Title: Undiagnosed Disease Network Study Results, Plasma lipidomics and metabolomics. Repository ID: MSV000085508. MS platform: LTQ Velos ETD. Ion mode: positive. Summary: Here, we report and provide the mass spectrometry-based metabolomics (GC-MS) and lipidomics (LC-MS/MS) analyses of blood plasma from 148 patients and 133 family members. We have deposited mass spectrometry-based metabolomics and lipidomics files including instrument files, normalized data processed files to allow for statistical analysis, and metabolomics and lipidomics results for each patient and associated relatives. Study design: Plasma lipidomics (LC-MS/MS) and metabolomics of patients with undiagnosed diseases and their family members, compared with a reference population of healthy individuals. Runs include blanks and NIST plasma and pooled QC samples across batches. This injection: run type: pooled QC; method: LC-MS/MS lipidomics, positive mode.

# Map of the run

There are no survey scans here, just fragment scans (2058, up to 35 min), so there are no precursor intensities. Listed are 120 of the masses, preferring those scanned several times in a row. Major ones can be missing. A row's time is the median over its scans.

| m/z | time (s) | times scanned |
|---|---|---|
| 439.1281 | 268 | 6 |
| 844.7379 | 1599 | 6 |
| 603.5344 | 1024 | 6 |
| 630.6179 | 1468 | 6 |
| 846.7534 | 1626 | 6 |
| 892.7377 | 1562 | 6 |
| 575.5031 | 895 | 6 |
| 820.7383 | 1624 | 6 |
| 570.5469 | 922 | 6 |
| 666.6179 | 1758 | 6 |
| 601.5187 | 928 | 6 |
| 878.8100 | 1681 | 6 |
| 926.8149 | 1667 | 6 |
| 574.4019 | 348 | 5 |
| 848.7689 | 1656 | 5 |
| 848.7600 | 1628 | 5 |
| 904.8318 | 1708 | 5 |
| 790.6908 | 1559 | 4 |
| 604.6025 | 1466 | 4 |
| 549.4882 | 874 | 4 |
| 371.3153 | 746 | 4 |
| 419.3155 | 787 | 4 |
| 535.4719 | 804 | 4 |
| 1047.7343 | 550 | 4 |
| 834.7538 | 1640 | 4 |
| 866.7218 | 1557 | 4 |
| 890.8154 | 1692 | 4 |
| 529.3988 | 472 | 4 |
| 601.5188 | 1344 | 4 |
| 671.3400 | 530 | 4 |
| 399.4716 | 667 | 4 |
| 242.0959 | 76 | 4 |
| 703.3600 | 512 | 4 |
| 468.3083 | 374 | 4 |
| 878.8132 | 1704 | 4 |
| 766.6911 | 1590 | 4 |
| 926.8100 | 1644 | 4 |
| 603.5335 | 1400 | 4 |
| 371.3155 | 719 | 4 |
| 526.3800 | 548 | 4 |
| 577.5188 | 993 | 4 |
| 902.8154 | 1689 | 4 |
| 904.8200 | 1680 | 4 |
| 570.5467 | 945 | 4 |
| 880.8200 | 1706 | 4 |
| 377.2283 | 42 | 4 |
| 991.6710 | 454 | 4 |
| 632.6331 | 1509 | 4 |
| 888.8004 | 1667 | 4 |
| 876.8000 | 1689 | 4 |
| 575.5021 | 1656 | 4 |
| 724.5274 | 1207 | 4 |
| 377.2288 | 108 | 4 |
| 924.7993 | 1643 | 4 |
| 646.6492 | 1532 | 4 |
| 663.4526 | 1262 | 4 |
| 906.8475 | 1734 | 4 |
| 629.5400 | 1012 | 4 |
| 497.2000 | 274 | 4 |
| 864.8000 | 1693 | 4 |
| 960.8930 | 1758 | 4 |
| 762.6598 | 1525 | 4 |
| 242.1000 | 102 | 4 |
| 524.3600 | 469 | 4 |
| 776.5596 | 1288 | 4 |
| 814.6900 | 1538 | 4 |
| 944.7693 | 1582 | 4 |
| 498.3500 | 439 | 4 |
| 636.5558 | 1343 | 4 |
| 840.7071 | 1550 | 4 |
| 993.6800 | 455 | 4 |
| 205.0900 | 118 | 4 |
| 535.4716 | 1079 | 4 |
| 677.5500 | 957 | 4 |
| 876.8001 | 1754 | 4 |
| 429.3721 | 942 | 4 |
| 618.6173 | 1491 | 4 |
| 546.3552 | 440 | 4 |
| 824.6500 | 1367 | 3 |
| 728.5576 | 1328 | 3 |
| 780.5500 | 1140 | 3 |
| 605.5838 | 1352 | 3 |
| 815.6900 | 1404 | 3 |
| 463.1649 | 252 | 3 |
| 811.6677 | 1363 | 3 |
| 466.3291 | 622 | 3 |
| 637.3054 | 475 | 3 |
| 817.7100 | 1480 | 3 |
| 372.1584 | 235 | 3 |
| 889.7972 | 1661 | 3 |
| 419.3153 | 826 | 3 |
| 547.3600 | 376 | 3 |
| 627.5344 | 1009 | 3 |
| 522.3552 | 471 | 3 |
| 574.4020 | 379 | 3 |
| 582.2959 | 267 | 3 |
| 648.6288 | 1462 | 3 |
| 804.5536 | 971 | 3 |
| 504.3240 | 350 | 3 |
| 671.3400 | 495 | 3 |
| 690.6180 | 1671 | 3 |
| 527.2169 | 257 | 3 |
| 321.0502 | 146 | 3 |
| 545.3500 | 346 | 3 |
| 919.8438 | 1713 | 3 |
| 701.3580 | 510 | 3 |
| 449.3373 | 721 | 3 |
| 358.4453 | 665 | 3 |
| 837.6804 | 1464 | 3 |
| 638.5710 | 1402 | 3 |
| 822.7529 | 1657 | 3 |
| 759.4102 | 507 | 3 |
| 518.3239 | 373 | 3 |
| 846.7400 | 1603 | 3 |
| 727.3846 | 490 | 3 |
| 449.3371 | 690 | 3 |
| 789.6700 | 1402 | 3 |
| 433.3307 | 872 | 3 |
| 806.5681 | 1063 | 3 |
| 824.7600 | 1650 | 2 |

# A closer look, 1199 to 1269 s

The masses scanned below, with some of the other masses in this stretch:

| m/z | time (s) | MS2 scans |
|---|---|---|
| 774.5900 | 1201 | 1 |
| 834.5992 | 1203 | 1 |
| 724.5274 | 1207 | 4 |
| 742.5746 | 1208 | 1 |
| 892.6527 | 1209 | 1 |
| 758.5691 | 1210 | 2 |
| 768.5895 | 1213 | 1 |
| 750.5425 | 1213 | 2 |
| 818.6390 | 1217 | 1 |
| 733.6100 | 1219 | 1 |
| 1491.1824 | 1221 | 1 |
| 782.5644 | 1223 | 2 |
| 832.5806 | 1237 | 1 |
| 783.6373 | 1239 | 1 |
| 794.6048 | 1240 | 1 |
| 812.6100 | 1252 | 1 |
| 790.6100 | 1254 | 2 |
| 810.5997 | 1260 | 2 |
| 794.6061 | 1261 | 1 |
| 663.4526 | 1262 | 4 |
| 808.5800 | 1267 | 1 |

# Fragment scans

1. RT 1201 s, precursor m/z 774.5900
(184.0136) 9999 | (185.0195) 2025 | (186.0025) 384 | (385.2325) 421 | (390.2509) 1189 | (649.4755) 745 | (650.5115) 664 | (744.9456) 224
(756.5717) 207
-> Best ion formula, uncertain: C46H80NO8+. This scan alone may not settle the call. Much of the strong signal is not assigned to this ion.

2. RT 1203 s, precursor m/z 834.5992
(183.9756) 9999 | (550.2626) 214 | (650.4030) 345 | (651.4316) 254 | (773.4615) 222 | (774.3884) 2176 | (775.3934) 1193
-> Best ion formula, uncertain: C48H85NO8P+. This scan alone may not settle the call.

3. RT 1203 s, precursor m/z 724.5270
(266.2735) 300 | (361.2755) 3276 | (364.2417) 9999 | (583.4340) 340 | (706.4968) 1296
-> Best ion formula, uncertain: C41H75NO7P+.

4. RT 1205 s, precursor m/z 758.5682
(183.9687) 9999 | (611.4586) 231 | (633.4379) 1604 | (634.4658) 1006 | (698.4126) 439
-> Best ion formula, uncertain: C42H81NO8P+. This scan alone may not settle the call. Much of the strong signal is not assigned to this ion.

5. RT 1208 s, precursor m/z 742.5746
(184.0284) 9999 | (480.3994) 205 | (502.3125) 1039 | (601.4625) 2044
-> Best ion formula, uncertain: C42H81NO7P+. This scan alone may not settle the call.
Peak assignments: m/z 184.0284 C8H9O3P+•

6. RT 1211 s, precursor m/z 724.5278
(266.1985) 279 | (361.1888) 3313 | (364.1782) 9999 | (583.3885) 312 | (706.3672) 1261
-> Best ion formula, uncertain: C41H75NO7P+. This scan alone may not settle the call.

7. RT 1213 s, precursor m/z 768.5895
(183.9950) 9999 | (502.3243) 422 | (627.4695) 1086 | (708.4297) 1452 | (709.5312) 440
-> Tentatively the lipid PC 36:2 (C44H84NO8P, [M+H-H2O]+).

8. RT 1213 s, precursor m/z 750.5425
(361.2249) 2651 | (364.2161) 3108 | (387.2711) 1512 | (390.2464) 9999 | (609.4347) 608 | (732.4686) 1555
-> Tentatively the lipid PE 38:4 (C43H78NO8P, [M+H-H2O]+). This scan alone may not settle the call.
Peak assignments: m/z 361.2249 C21H31NO4+•; m/z 364.2161 C21H33O3P+•

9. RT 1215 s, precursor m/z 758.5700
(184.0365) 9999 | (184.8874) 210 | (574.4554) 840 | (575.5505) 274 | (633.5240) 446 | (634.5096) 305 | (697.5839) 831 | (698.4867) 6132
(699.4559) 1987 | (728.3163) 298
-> Best ion formula, uncertain: C42H81NO8P+. This scan alone may not settle the call.
Peak assignments: m/z 184.0365 C4H11NO5P+; m/z 698.4867 C39H71O8P+•

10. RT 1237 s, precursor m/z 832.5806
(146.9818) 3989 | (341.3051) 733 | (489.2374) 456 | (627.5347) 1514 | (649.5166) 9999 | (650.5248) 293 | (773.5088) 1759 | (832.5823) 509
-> Tentatively the lipid PC 38:4 (C46H84NO8P, [M+Na]+).
Peak assignments: m/z 146.9818 C2H5NaO4P+; m/z 341.3051 C21H41O3+; m/z 489.2374 C25H39NaO6P+; m/z 627.5347 C41H71O4+; m/z 773.5088 C43H75NaO8P+ loss of C3H9N; m/z 832.5823 C46H84NNaO8P+ (precursor)

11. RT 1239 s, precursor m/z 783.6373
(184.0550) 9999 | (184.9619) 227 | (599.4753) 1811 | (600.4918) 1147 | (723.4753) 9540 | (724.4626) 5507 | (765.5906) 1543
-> Best ion formula, uncertain: C45H88N2O6P+. This scan alone may not settle the call. Much of the strong signal is not assigned to this ion.

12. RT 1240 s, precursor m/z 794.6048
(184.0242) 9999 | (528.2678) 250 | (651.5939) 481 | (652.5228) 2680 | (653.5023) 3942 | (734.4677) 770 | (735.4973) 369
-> Best ion formula, uncertain: C46H85NO7P+. This scan alone may not settle the call.

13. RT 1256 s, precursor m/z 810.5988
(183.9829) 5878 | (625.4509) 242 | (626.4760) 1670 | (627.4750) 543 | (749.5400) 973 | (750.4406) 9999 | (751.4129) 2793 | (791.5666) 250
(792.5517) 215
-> Best ion formula, uncertain: C46H85NO8P+. This scan alone may not settle the call. Much of the strong signal is not assigned to this ion.

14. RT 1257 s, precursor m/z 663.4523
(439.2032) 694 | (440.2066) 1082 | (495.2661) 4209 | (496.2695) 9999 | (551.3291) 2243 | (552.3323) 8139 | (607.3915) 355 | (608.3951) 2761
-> [M+H]+ of C42H63O4P, probably Tris(2,4-di-tert-butylphenyl)phosphate, CC(C)(C)c1ccc(OP(=O)(Oc2ccc(C(C)(C)C)cc2C(C)(C)C)Oc2ccc(C(C)(C)C)cc2C(C)(C)C)c(C(C)(C)C)c1.

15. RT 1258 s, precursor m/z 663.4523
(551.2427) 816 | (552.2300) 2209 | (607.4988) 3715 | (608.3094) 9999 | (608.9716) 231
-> Composition C42H64O4P+; not identified further. This scan alone may not settle the call. Much of the strong signal is not assigned to this ion.

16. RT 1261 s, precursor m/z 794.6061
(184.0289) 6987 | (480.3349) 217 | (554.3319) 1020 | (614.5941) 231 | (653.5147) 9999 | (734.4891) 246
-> Best ion formula, uncertain: C46H85NO7P+. This scan alone may not settle the call.
Peak assignments: m/z 184.0289 C8H9O3P+•; m/z 653.5147 C38H72NO5P+•

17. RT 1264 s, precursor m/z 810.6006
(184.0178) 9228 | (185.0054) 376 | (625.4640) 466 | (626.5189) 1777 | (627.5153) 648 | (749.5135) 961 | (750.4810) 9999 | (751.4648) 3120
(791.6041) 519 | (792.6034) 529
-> Best ion formula, uncertain: C46H85NO8P+. Much of the strong signal is not assigned to this ion.

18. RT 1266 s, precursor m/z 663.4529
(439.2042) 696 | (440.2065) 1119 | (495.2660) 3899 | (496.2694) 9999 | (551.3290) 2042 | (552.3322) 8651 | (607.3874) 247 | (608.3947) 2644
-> [M+H]+ of C42H63O4P, probably Tris(2,4-di-tert-butylphenyl)phosphate, CC(C)(C)c1ccc(OP(=O)(Oc2ccc(C(C)(C)C)cc2C(C)(C)C)Oc2ccc(C(C)(C)C)cc2C(C)(C)C)c(C(C)(C)C)c1.

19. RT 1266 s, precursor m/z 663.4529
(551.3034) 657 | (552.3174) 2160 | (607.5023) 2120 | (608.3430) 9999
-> Composition C42H64O4P+; not identified further. This scan alone may not settle the call. Much of the strong signal is not assigned to this ion.

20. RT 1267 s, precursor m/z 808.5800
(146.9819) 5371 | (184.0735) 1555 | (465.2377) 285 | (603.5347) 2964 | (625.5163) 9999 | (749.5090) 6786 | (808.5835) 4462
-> Best ion formula, uncertain: C44H84NNaO8P+. Likely class: Glycerophospholipids.
Peak assignments: m/z 146.9819 C2H5NaO4P+; m/z 603.5347 C39H71O4+; m/z 749.5090 C41H75NaO8P+ loss of C3H9N; m/z 808.5835 C44H84NNaO8P+ (precursor)

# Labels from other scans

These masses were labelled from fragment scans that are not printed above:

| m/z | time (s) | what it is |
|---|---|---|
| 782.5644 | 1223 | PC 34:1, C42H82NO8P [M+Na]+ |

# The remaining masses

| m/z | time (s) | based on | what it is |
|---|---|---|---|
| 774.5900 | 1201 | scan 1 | tentatively C46H80NO8+ (the spectrum may be mixed) |
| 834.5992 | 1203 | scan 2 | tentatively C48H85NO8P+ |
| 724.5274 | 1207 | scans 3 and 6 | tentatively C41H75NO7P+ |
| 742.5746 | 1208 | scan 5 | tentatively C42H81NO7P+ |
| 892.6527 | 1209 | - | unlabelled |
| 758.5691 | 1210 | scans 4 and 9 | tentatively C42H81NO8P+ (the spectrum may be mixed) |
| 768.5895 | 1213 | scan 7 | tentatively PC 36:2, C44H84NO8P [M+H-H2O]+ |
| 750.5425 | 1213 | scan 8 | tentatively PE 38:4, C43H78NO8P [M+H-H2O]+ |
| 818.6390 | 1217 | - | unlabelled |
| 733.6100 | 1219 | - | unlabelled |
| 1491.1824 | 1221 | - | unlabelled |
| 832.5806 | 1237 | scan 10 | tentatively PC 38:4, C46H84NO8P [M+Na]+ |
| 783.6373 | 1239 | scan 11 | tentatively C45H88N2O6P+ (the spectrum may be mixed) |
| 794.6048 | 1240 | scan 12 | tentatively C46H85NO7P+ |
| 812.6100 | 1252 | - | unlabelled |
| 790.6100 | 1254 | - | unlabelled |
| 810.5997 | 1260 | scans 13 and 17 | tentatively C46H85NO8P+ (the spectrum may be mixed) |
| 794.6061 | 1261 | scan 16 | tentatively C46H85NO7P+ |
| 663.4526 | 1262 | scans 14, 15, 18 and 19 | likely Tris(2,4-di-tert-butylphenyl)phosphate, C42H63O4P [M+H]+, usually a lab contaminant |
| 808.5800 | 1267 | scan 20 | tentatively C44H84NNaO8P+ |